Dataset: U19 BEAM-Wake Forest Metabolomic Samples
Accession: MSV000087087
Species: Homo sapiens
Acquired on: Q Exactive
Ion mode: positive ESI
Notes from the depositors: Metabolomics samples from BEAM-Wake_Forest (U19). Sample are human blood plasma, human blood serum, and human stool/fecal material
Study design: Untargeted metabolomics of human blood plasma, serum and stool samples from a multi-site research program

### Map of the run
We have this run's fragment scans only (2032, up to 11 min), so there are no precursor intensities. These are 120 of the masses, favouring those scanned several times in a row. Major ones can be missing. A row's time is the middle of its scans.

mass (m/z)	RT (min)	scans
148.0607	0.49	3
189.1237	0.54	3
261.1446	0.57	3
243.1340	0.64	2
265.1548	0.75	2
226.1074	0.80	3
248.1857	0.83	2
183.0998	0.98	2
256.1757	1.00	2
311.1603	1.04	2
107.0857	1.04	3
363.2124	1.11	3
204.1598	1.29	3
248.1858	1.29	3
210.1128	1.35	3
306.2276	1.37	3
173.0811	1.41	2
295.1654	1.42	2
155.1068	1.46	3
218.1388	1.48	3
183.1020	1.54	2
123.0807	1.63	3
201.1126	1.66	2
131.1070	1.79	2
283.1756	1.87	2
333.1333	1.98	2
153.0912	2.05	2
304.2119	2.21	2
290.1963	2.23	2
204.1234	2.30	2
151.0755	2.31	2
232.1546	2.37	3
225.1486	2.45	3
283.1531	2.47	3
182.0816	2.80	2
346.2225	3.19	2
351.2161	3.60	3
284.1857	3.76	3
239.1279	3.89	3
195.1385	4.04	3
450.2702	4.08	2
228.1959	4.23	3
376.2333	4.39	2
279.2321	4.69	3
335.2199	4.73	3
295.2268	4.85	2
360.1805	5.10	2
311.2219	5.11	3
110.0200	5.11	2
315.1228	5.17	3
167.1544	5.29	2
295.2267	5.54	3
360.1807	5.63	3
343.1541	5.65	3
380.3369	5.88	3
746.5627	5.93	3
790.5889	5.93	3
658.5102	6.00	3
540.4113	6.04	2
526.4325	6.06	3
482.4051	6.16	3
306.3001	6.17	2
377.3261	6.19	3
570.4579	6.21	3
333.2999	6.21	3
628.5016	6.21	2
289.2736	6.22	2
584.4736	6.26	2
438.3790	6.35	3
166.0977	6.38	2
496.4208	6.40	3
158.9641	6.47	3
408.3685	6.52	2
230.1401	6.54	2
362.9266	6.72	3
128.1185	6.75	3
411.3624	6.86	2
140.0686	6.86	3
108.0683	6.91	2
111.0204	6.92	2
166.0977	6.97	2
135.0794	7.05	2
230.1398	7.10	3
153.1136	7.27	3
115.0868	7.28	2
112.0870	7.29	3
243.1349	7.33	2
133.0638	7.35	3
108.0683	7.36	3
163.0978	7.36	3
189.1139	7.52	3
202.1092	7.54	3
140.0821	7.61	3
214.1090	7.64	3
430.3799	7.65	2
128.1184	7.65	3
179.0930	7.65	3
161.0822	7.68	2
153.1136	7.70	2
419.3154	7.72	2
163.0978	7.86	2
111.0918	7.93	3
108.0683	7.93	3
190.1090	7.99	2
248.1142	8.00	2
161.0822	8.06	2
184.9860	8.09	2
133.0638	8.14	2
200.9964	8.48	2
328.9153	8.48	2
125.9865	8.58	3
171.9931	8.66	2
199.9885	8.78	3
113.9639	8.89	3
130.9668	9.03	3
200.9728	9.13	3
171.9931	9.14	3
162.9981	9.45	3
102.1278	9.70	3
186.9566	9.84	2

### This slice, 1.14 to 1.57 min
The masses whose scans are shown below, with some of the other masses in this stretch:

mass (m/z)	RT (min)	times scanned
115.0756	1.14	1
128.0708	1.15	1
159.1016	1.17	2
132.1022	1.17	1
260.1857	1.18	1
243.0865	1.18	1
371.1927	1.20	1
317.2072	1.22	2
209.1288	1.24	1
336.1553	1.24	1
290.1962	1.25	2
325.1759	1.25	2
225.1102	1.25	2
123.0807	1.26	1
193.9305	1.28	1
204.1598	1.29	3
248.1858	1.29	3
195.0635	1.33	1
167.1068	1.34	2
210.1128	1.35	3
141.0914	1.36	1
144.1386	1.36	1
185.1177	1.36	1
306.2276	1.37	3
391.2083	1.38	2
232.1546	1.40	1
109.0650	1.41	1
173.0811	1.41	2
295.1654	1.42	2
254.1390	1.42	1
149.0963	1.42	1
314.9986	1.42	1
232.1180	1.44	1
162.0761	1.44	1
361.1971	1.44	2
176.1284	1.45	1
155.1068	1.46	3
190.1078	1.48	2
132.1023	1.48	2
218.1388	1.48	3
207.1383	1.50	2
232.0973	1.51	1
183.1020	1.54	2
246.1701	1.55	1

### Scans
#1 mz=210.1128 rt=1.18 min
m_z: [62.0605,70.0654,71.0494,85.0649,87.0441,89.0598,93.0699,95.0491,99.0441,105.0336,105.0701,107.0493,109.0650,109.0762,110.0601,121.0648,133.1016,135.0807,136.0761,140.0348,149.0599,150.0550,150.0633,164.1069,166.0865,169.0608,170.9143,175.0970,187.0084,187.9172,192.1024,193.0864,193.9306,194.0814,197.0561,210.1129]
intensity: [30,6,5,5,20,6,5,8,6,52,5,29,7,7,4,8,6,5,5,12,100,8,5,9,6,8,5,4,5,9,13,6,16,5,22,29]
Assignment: The ion is C11H16NO3+.
Ranked candidates for C11H15NO3 [M+H]+:
- NCCOC(=O)CCc1ccccc1O (0.06)
- N-(2-hydroxyethyl)-3-(4-hydroxyphenyl)propanamide, O=C(CCc1ccc(O)cc1)NCCO (0.05)
- N-(2-hydroxyethyl)-3-(2-hydroxyphenyl)propanamide, O=C(CCc1ccccc1O)NCCO (0.04)
- something else (0.85)
Peaks:
- m/z 62.0605 C2H8NO+
- m/z 70.0654 C4H8N+
- m/z 71.0494 C4H7O+
- m/z 85.0649 C5H9O+
- m/z 87.0441 C4H7O2+
- m/z 93.0699 C7H9+
- m/z 95.0491 C6H7O+
- m/z 99.0441 C5H7O2+
- m/z 105.0336 C7H5O+
- m/z 105.0701 C8H9+
- m/z 107.0493 C7H7O+
- m/z 109.0650 C7H9O+
- m/z 110.0601 C6H8NO+
- m/z 121.0648 C8H9O+ (loss of C3H7NO2)
- m/z 133.1016 C10H13+ (loss of CH3NO3)
- m/z 135.0807 C9H11O+ (loss of C2H5NO2)
- m/z 136.0761 C8H10NO+ (loss of C3H6O2)
- m/z 140.0348 C6H6NO3+ (loss of C5H10)
- m/z 149.0599 C9H9O2+ (loss of C2H7NO)
- m/z 150.0550 C8H8NO2+ (loss of C3H8O)
- m/z 164.1069 C10H14NO+ (loss of CH2O2)
- m/z 166.0865 C9H12NO2+ (loss of C2H4O)
- m/z 192.1024 C11H14NO2+ (loss of H2O)
- m/z 193.0864 C11H13O3+ (loss of NH3)
- m/z 194.0814 C10H12NO3+ (loss of CH4)
- m/z 210.1129 precursor

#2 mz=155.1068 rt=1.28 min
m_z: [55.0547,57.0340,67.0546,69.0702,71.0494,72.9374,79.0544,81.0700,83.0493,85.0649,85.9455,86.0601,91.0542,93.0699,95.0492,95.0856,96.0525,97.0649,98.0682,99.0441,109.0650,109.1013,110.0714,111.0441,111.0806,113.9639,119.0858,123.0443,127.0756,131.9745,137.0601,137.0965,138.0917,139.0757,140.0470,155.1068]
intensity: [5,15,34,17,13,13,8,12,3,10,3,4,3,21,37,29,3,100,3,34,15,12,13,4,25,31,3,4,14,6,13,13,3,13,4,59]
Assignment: The ion is C9H15O2+.
Peaks:
- m/z 55.0547 C4H7+
- m/z 57.0340 C3H5O+ (loss of C6H10O)
- m/z 67.0546 C5H7+ (loss of C4H8O2)
- m/z 69.0702 C5H9+ (loss of C4H6O2)
- m/z 71.0494 C4H7O+ (loss of C5H8O)
- m/z 79.0544 C6H7+ (loss of C3H8O2)
- m/z 81.0700 C6H9+ (loss of C3H6O2)
- m/z 85.0649 C5H9O+ (loss of C4H6O)
- m/z 93.0699 C7H9+ (loss of C2H6O2)
- m/z 95.0492 C6H7O+ (loss of C3H8O)
- m/z 95.0856 C7H11+ (loss of C2H4O2)
- m/z 97.0649 C6H9O+ (loss of C3H6O)
- m/z 99.0441 C5H7O2+ (loss of C4H8)
- m/z 109.0650 C7H9O+ (loss of C2H6O)
- m/z 109.1013 C8H13+ (loss of CH2O2)
- m/z 111.0806 C7H11O+ (loss of C2H4O)
- m/z 127.0756 C7H11O2+ (loss of C2H4)
- m/z 137.0965 C9H13O+ (loss of H2O)
- m/z 139.0757 C8H11O2+ (loss of CH4)
- m/z 155.1068 precursor

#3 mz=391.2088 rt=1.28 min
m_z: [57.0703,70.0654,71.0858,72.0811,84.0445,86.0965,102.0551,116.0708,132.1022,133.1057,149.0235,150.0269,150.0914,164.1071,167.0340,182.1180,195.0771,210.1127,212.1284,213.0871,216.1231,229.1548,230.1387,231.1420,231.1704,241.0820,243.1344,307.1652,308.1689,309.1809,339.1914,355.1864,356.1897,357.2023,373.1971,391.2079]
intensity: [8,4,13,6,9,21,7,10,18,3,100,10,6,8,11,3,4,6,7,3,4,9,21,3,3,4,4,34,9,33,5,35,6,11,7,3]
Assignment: C17H31N2O8+; most likely C17H30N2O8 as [M+H]+. No structure assigned. Class: Carboxylic acids and derivatives. This scan alone may not settle the call.
Peaks:
- m/z 57.0703 C4H9+
- m/z 71.0858 C5H11+
- m/z 72.0811 C4H10N+
- m/z 84.0445 C4H6NO+
- m/z 86.0965 C5H12N+
- m/z 102.0551 C4H8NO2+
- m/z 116.0708 C5H10NO2+
- m/z 132.1022 C6H14NO2+
- m/z 149.0235 C8H5O3+
- m/z 150.0914 C9H12NO+
- m/z 164.1071 C10H14NO+
- m/z 167.0340 C8H7O4+
- m/z 195.0771 C9H11N2O3+
- m/z 210.1127 C11H16NO3+
- m/z 212.1284 C11H18NO3+
- m/z 229.1548 C11H21N2O3+
- m/z 230.1387 C11H20NO4+
- m/z 307.1652 C16H23N2O4+
- m/z 309.1809 C16H25N2O4+
- m/z 355.1864 C17H27N2O6+ (loss of 2 H2O)
- m/z 373.1971 C17H29N2O7+ (loss of H2O)
- m/z 391.2079 precursor

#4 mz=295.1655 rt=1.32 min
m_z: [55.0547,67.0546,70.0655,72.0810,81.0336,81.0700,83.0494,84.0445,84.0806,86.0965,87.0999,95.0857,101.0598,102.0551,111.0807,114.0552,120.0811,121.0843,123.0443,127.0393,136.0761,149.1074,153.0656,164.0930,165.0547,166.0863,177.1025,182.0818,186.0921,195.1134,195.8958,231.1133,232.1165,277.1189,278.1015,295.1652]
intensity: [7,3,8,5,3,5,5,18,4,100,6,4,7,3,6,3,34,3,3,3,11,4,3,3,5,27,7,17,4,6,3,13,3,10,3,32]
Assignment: Tentatively H-Leu-Tyr-OH, CC(C)CC(N)C(=O)NC(Cc1ccc(O)cc1)C(=O)O or a related isomer (C15H22N2O4, [M+H]+). Class: Carboxylic acids and derivatives.
Peaks:
- m/z 55.0547 C4H7+
- m/z 70.0655 C4H8N+
- m/z 72.0810 C4H10N+
- m/z 81.0700 C6H9+
- m/z 83.0494 C5H7O+
- m/z 84.0445 C4H6NO+
- m/z 84.0806 C5H10N+
- m/z 86.0965 C5H12N+
- m/z 101.0598 C5H9O2+
- m/z 111.0807 C7H11O+
- m/z 120.0811 C8H10N+
- m/z 136.0761 C8H10NO+
- m/z 149.1074 C9H13N2+
- m/z 165.0547 C9H9O3+
- m/z 166.0863 C9H12NO2+
- m/z 177.1025 C10H13N2O+
- m/z 182.0818 C9H12NO3+
- m/z 195.1134 C10H15N2O2+
- m/z 231.1133 C13H15N2O2+
- m/z 295.1652 precursor

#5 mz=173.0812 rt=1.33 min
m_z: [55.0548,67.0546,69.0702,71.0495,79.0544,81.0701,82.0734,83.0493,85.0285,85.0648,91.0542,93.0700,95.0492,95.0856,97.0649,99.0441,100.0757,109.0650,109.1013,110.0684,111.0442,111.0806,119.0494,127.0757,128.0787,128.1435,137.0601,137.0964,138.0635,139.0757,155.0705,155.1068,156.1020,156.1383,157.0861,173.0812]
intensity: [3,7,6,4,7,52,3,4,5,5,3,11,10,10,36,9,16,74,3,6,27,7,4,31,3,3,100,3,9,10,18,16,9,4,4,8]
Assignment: The ion is C8H13O4+.
Peaks:
- m/z 67.0546 C5H7+
- m/z 69.0702 C5H9+
- m/z 71.0495 C4H7O+
- m/z 79.0544 C6H7+ (loss of C2H6O4)
- m/z 81.0701 C6H9+ (loss of C2H4O4)
- m/z 83.0493 C5H7O+ (loss of C3H6O3)
- m/z 85.0285 C4H5O2+ (loss of C4H8O2)
- m/z 85.0648 C5H9O+ (loss of C3H4O3)
- m/z 93.0700 C7H9+ (loss of CH4O4)
- m/z 95.0492 C6H7O+ (loss of C2H6O3)
- m/z 95.0856 C7H11+ (loss of CH2O4)
- m/z 97.0649 C6H9O+ (loss of C2H4O3)
- m/z 99.0441 C5H7O2+ (loss of C3H6O2)
- m/z 109.0650 C7H9O+ (loss of CH2O2 + H2O)
- m/z 111.0442 C6H7O2+ (loss of C2H6O2)
- m/z 111.0806 C7H11O+ (loss of CH2O3)
- m/z 119.0494 C8H7O+ (loss of 3 H2O)
- m/z 127.0757 C7H11O2+ (loss of CH2O2)
- m/z 137.0601 C8H9O2+ (loss of 2 H2O)
- m/z 155.0705 C8H11O3+ (loss of H2O)
- m/z 173.0812 precursor

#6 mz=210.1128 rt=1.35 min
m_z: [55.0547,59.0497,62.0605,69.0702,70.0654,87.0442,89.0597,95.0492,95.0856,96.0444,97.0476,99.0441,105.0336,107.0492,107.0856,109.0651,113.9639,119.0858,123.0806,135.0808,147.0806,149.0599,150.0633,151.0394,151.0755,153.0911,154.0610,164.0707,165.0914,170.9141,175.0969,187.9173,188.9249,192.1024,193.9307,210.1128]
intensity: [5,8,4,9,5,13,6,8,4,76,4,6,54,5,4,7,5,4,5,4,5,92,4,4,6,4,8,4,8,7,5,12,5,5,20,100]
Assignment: The ion is C11H16NO3+.
Ranked candidates for C11H15NO3 [M+H]+:
- N,N-bis(2-hydroxyethyl)benzamide, O=C(c1ccccc1)N(CCO)CCO (0.22)
- something else (0.78)
Peaks:
- m/z 55.0547 C4H7+
- m/z 59.0497 C3H7O+
- m/z 62.0605 C2H8NO+
- m/z 69.0702 C5H9+
- m/z 70.0654 C4H8N+
- m/z 87.0442 C4H7O2+
- m/z 95.0492 C6H7O+
- m/z 95.0856 C7H11+
- m/z 96.0444 C5H6NO+
- m/z 99.0441 C5H7O2+
- m/z 105.0336 C7H5O+
- m/z 107.0492 C7H7O+
- m/z 107.0856 C8H11+
- m/z 109.0651 C7H9O+
- m/z 119.0858 C9H11+ (loss of C2H5NO3)
- m/z 123.0806 C8H11O+ (loss of C3H5NO2)
- m/z 135.0808 C9H11O+ (loss of C2H5NO2)
- m/z 147.0806 C10H11O+ (loss of CH5NO2)
- m/z 149.0599 C9H9O2+ (loss of C2H7NO)
- m/z 151.0394 C8H7O3+ (loss of C3H9N)
- m/z 151.0755 C9H11O2+ (loss of C2H5NO)
- m/z 164.0707 C9H10NO2+ (loss of C2H6O)
- m/z 165.0914 C10H13O2+ (loss of CH3NO)
- m/z 192.1024 C11H14NO2+ (loss of H2O)
- m/z 210.1128 precursor

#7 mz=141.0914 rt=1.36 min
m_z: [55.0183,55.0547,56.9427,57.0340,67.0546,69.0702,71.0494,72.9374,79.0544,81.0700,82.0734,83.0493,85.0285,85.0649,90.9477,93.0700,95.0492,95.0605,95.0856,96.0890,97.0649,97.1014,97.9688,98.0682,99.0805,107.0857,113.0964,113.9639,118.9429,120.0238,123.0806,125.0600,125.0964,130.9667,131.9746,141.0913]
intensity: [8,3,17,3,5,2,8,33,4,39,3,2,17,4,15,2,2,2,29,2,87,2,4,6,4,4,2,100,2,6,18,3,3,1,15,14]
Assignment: The ion is C8H13O2+.
Ranked candidates for C8H12O2 [M+H]+:
- ethenyl hex-2-enoate, C=COC(=O)C=CCCC (0.23)
- 6-ethenoxyhex-1-en-3-one, C=COCCCC(=O)C=C (0.07)
- CCCC=CC(=O)CC=O (in silico) (0.05)
- 5-oxooct-6-enal, CC=CC(=O)CCCC=O (0.04)
- ethenyl 4-methylpent-2-enoate, C=COC(=O)C=CC(C)C (0.04)
- something else (0.57)
Peaks:
- m/z 55.0183 C3H3O+ (loss of C5H10O)
- m/z 67.0546 C5H7+ (loss of C3H6O2)
- m/z 71.0494 C4H7O+ (loss of C4H6O)
- m/z 79.0544 C6H7+ (loss of C2H6O2)
- m/z 81.0700 C6H9+ (loss of C2H4O2)
- m/z 85.0285 C4H5O2+ (loss of C4H8)
- m/z 85.0649 C5H9O+ (loss of C3H4O)
- m/z 95.0856 C7H11+ (loss of CH2O2)
- m/z 97.0649 C6H9O+ (loss of C2H4O)
- m/z 123.0806 C8H11O+ (loss of H2O)
- m/z 141.0913 precursor

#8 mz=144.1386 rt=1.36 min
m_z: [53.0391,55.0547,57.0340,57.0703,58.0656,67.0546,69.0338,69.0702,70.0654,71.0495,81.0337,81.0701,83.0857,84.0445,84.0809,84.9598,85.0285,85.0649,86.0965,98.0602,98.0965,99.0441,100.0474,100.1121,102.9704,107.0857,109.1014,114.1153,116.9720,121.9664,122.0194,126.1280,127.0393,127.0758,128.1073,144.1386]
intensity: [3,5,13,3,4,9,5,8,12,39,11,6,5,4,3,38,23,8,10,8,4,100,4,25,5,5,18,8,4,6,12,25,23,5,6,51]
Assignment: C8H18NO+; most likely C8H17NO as [M+H]+. No structure assigned. Some main peaks are unassigned, so the spectrum may be mixed.

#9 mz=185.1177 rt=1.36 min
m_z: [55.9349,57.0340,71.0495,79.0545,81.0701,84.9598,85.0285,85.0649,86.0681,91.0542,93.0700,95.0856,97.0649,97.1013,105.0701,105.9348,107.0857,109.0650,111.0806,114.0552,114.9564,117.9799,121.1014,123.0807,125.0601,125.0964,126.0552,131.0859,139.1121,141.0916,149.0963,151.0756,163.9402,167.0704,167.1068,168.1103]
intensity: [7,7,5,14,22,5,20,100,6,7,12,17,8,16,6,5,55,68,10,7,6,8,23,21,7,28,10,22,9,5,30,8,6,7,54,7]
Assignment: C10H17O3+; most likely C10H16O3 as [M+H]+. No structure assigned.
Ranked candidates for C10H16O3 [M+H]+:
- 3-isopropenyl-6-oxoheptanoic acid, C=C(C)C(CCC(C)=O)CC(=O)O (0.14)
- something else (0.86)
Peaks:
- m/z 57.0340 C3H5O+
- m/z 71.0495 C4H7O+
- m/z 79.0545 C6H7+
- m/z 81.0701 C6H9+
- m/z 85.0285 C4H5O2+
- m/z 85.0649 C5H9O+
- m/z 91.0542 C7H7+
- m/z 93.0700 C7H9+ (loss of C3H8O3)
- m/z 95.0856 C7H11+ (loss of C3H6O3)
- m/z 97.0649 C6H9O+ (loss of C4H8O2)
- m/z 97.1013 C7H13+ (loss of C3H4O3)
- m/z 105.0701 C8H9+
- m/z 107.0857 C8H11+ (loss of C2H6O3)
- m/z 109.0650 C7H9O+ (loss of C3H8O2)
- m/z 111.0806 C7H11O+ (loss of C3H6O2)
- m/z 121.1014 C9H13+ (loss of CH2O2 + H2O)
- m/z 123.0807 C8H11O+ (loss of C2H6O2)
- m/z 125.0601 C7H9O2+ (loss of C3H8O)
- m/z 125.0964 C8H13O+ (loss of C2H4O2)
- m/z 131.0859 C10H11+ (loss of 3 H2O)
- m/z 139.1121 C9H15O+ (loss of CH2O2)
- m/z 141.0916 C8H13O2+ (loss of C2H4O)
- m/z 149.0963 C10H13O+ (loss of 2 H2O)
- m/z 151.0756 C9H11O2+
- m/z 167.1068 C10H15O2+ (loss of H2O)

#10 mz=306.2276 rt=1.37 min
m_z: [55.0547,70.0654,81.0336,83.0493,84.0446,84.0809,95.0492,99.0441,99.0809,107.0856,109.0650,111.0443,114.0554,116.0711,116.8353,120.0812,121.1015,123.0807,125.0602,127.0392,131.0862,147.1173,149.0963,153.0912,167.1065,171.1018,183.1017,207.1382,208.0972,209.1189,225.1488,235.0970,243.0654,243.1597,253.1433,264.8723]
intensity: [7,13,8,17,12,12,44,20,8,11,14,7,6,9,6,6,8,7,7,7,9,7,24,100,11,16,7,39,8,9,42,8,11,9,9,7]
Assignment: Ion formula probably C15H32NO5+.
Peaks:
- m/z 55.0547 C4H7+
- m/z 81.0336 C5H5O+
- m/z 83.0493 C5H7O+
- m/z 95.0492 C6H7O+
- m/z 99.0441 C5H7O2+
- m/z 99.0809 C6H11O+
- m/z 107.0856 C8H11+
- m/z 109.0650 C7H9O+
- m/z 111.0443 C6H7O2+
- m/z 121.1015 C9H13+
- m/z 123.0807 C8H11O+
- m/z 125.0602 C7H9O2+
- m/z 127.0392 C6H7O3+
- m/z 131.0862 C10H11+
- m/z 147.1173 C11H15+
- m/z 149.0963 C10H13O+
- m/z 153.0912 C9H13O2+
- m/z 167.1065 C10H15O2+
- m/z 207.1382 C13H19O2+
- m/z 225.1488 C13H21O3+
- m/z 243.1597 C13H23O4+

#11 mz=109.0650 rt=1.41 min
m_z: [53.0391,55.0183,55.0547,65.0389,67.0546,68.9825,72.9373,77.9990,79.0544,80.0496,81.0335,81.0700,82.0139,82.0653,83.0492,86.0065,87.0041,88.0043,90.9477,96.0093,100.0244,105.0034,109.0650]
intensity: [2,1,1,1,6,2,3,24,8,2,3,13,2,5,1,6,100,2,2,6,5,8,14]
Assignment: The ion is C7H9O+. This ion alone may not settle the call. Some main peaks are unassigned, so the spectrum may be mixed.

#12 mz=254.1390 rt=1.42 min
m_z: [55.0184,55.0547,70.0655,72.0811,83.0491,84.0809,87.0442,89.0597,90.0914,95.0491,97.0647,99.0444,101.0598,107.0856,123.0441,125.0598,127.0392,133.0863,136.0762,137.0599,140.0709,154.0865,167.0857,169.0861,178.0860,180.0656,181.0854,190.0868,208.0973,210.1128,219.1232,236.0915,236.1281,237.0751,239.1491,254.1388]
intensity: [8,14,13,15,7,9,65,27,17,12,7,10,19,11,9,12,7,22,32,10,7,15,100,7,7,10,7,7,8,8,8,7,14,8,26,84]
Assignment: C13H20NO4+; most likely C13H19NO4 as [M+H]+. No structure assigned.
Ranked candidates for C13H19NO4 [M+H]+:
- 9-Angeloylretronecine N-oxide, CC=C(C)C(=O)OCC1=CC[N+]2([O-])CCC(O)C12 (0.10)
- something else (0.90)
Peaks:
- m/z 55.0184 C3H3O+
- m/z 55.0547 C4H7+
- m/z 70.0655 C4H8N+
- m/z 72.0811 C4H10N+
- m/z 83.0491 C5H7O+
- m/z 84.0809 C5H10N+
- m/z 87.0442 C4H7O2+
- m/z 89.0597 C4H9O2+
- m/z 90.0914 C4H12NO+
- m/z 95.0491 C6H7O+
- m/z 97.0647 C6H9O+
- m/z 99.0444 C5H7O2+
- m/z 101.0598 C5H9O2+
- m/z 107.0856 C8H11+
- m/z 123.0441 C7H7O2+
- m/z 125.0598 C7H9O2+
- m/z 127.0392 C6H7O3+
- m/z 133.0863 C6H13O3+
- m/z 136.0762 C8H10NO+
- m/z 137.0599 C8H9O2+
- m/z 140.0709 C7H10NO2+
- m/z 154.0865 C8H12NO2+
- m/z 169.0861 C9H13O3+ (loss of C4H7NO)
- m/z 178.0860 C10H12NO2+ (loss of C3H8O2)
- m/z 180.0656 C9H10NO3+ (loss of C4H10O)
- m/z 181.0854 C10H13O3+ (loss of C3H7NO)
- m/z 190.0868 C11H12NO2+
- m/z 208.0973 C11H14NO3+ (loss of C2H6O)
- m/z 210.1128 C11H16NO3+ (loss of C2H4O)
- m/z 236.1281 C13H18NO3+ (loss of H2O)
- m/z 254.1388 precursor

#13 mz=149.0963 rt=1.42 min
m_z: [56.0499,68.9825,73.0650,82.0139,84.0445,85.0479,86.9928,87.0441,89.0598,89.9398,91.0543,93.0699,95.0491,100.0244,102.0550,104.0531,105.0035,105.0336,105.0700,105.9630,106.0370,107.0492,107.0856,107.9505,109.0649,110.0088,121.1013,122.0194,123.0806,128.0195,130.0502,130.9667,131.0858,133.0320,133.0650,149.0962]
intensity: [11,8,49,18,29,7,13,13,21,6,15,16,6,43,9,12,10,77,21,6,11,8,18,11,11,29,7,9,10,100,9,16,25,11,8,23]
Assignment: The ion is C10H13O+.

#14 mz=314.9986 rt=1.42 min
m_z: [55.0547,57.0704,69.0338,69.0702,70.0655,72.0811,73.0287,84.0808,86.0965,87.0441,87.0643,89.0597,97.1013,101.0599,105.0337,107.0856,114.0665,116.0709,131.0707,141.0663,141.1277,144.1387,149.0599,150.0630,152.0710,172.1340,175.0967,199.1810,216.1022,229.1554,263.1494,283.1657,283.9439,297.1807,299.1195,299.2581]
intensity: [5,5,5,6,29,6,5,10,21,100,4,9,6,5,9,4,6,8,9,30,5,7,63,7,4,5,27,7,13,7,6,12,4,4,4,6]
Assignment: By mass alone: 114.0665 C4H8N3O+, 97.1013 C7H13+, 89.0597 C4H9O2+, 87.0441 C4H7O2+, 86.0965 C5H12N+, 84.0808 C5H10N+, 72.0811 C4H10N+, 70.0655 C4H8N+, 69.0702 C5H9+, 69.0338 C4H5O+, 57.0704 C4H9+. Possible markers: 86.0965 (leucine or isoleucine immonium), 70.0655 (proline immonium). Formula: undetermined. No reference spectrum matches.

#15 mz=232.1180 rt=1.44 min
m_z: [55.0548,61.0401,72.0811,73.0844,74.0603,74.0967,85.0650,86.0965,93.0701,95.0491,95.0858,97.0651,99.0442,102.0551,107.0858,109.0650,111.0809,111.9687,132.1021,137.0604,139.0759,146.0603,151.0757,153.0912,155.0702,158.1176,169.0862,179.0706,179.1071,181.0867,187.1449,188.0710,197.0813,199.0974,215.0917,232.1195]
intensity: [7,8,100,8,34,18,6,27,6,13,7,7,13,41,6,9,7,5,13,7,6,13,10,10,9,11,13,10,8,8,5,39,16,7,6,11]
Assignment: C10H18NO5+; most likely C10H17NO5 as [M+H]+. No structure assigned. Class: Carboxylic acids and derivatives.
Peaks:
- m/z 55.0548 C4H7+
- m/z 72.0811 C4H10N+
- m/z 74.0603 C3H8NO+
- m/z 74.0967 C4H12N+
- m/z 85.0650 C5H9O+
- m/z 86.0965 C5H12N+
- m/z 93.0701 C7H9+
- m/z 95.0491 C6H7O+
- m/z 95.0858 C7H11+
- m/z 97.0651 C6H9O+
- m/z 99.0442 C5H7O2+
- m/z 102.0551 C4H8NO2+
- m/z 107.0858 C8H11+
- m/z 109.0650 C7H9O+
- m/z 111.0809 C7H11O+
- m/z 132.1021 C6H14NO2+
- m/z 137.0604 C8H9O2+
- m/z 139.0759 C8H11O2+ (loss of C2H7NO3)
- m/z 146.0603 C9H8NO+
- m/z 151.0757 C9H11O2+
- m/z 153.0912 C9H13O2+ (loss of CH5NO3)
- m/z 155.0702 C8H11O3+ (loss of C2H7NO2)
- m/z 158.1176 C8H16NO2+ (loss of C2H2O3)
- m/z 169.0862 C9H13O3+ (loss of CH5NO2)
- m/z 179.0706 C10H11O3+ (loss of 2 H2O + NH3)
- m/z 197.0813 C10H13O4+ (loss of H2O + NH3)
- m/z 215.0917 C10H15O5+ (loss of NH3)
- m/z 232.1195 precursor

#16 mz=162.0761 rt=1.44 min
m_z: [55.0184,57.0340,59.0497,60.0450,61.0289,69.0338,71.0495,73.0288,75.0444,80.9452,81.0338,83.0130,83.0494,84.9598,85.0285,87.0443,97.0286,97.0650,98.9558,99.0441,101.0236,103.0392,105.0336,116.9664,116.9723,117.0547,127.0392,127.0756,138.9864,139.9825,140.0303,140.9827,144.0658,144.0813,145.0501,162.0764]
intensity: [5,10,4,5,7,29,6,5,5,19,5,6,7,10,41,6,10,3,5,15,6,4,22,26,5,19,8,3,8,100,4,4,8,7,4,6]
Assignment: Ion formula probably C6H12NO4+. Some main peaks are unassigned, so the spectrum may be mixed.

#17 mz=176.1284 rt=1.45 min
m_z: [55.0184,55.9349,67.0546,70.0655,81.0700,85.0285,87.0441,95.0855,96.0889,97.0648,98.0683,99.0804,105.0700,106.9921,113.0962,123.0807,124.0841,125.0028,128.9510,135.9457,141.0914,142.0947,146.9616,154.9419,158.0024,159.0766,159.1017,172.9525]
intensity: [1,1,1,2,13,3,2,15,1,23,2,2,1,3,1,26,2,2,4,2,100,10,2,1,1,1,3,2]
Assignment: C8H18NO3+; most likely C8H14O3 as [M+NH4]+. No structure assigned.
Peaks:
- m/z 81.0700 C6H9+
- m/z 95.0855 C7H11+
- m/z 97.0648 C6H9O+
- m/z 123.0807 C8H11O+ (loss of 2 H2O + NH3)
- m/z 141.0914 C8H13O2+ (loss of H2O + NH3)

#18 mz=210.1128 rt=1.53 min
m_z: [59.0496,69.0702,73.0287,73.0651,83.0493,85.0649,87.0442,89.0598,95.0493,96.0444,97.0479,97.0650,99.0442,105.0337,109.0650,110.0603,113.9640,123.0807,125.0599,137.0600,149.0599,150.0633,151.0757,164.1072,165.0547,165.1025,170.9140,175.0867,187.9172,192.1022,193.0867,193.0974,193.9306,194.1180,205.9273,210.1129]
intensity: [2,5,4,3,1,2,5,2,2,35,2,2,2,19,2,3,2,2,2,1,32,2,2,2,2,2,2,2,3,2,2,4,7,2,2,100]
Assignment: The ion is C11H16NO3+.
Peaks:
- m/z 59.0496 C3H7O+
- m/z 69.0702 C5H9+
- m/z 73.0287 C3H5O2+
- m/z 73.0651 C4H9O+
- m/z 83.0493 C5H7O+
- m/z 85.0649 C5H9O+
- m/z 87.0442 C4H7O2+
- m/z 95.0493 C6H7O+
- m/z 96.0444 C5H6NO+
- m/z 97.0650 C6H9O+
- m/z 99.0442 C5H7O2+
- m/z 105.0337 C7H5O+
- m/z 109.0650 C7H9O+
- m/z 110.0603 C6H8NO+
- m/z 123.0807 C8H11O+ (loss of C3H5NO2)
- m/z 125.0599 C7H9O2+ (loss of C4H7NO)
- m/z 137.0600 C8H9O2+ (loss of C3H7NO)
- m/z 149.0599 C9H9O2+ (loss of C2H7NO)
- m/z 151.0757 C9H11O2+ (loss of C2H5NO)
- m/z 164.1072 C10H14NO+ (loss of CH2O2)
- m/z 165.0547 C9H9O3+ (loss of C2H7N)
- m/z 192.1022 C11H14NO2+ (loss of H2O)
- m/z 193.0867 C11H13O3+ (loss of NH3)
- m/z 210.1129 precursor

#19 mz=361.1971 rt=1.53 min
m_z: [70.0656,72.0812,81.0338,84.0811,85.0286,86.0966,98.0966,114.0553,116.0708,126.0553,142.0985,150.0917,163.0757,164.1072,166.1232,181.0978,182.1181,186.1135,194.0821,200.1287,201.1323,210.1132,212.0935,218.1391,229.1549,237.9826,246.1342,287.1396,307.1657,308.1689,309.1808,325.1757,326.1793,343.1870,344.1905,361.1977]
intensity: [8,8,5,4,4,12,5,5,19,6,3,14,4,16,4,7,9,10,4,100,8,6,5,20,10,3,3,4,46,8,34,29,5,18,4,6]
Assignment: C16H29N2O7+; most likely C16H28N2O7 as [M+H]+. No structure assigned.
Peaks:
- m/z 70.0656 C4H8N+
- m/z 72.0812 C4H10N+
- m/z 81.0338 C5H5O+
- m/z 86.0966 C5H12N+
- m/z 98.0966 C6H12N+
- m/z 114.0553 C5H8NO2+
- m/z 116.0708 C5H10NO2+
- m/z 126.0553 C6H8NO2+
- m/z 150.0917 C9H12NO+
- m/z 163.0757 C10H11O2+
- m/z 164.1072 C10H14NO+
- m/z 166.1232 C10H16NO+
- m/z 181.0978 C9H13N2O2+
- m/z 182.1181 C10H16NO2+
- m/z 186.1135 C9H16NO3+
- m/z 200.1287 C10H18NO3+
- m/z 210.1132 C11H16NO3+
- m/z 218.1391 C10H20NO4+
- m/z 229.1549 C11H21N2O3+
- m/z 307.1657 C16H23N2O4+ (loss of 3 H2O)
- m/z 325.1757 C16H25N2O5+ (loss of 2 H2O)
- m/z 343.1870 C16H27N2O6+ (loss of H2O)
- m/z 361.1977 precursor

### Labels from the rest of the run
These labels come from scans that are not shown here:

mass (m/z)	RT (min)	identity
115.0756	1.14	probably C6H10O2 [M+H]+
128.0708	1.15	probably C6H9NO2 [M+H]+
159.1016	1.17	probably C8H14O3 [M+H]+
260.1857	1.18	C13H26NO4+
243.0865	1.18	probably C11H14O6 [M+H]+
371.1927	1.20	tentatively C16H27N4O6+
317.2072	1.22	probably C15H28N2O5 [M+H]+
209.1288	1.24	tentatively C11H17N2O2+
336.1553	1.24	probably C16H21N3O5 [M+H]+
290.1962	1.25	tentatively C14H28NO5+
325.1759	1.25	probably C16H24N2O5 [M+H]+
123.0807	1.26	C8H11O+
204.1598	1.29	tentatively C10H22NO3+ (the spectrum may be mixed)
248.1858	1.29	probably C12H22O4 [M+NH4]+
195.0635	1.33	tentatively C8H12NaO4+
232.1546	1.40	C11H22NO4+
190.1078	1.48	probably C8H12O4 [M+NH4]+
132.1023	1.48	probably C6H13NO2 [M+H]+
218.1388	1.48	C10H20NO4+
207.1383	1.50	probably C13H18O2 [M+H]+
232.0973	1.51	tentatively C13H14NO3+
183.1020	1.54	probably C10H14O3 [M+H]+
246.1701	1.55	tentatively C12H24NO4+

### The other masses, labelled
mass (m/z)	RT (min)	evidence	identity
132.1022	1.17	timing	probably [M+NH4]+ of the molecule that gives 115.0756 (C6H10O2)
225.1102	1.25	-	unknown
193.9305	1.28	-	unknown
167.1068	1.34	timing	probably [M+H-H2O]+ of the molecule that gives 185.1177 (C10H16O3)
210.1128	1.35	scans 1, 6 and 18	C11H16NO3+
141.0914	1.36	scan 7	C8H13O2+
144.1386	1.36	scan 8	probably C8H17NO [M+H]+ (the spectrum may be mixed)
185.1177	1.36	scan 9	probably C10H16O3 [M+H]+
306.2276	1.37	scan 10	tentatively C15H32NO5+
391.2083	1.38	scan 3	probably C17H30N2O8 [M+H]+
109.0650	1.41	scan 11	probably C7H9O+ (the spectrum may be mixed)
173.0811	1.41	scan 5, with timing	probably [M+H]+ of the molecule that gives 190.1078 (C8H12O4)
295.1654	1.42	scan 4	tentatively H-Leu-Tyr-OH or an isomer, C15H22N2O4 [M+H]+
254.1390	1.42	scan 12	probably C13H19NO4 [M+H]+
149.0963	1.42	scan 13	probably C10H13O+
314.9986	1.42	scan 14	unknown
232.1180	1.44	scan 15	probably C10H17NO5 [M+H]+
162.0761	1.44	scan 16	tentatively C6H12NO4+ (the spectrum may be mixed)
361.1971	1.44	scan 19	probably C16H28N2O7 [M+H]+
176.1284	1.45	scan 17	probably C8H14O3 [M+NH4]+
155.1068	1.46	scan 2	C9H15O2+

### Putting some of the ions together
- At 1.14 min, 2 masses probably come from one molecule, C6H10O2: 115.0756 [M+H]+ and 132.1022 [M+NH4]+.
- At 1.36 min, 2 masses probably come from one molecule, C10H16O3: 185.1177 [M+H]+ and 167.1068 [M+H-H2O]+.
- At 1.48 min, 2 masses probably come from one molecule, C8H12O4: 190.1078 [M+NH4]+ and 173.0811 [M+H]+.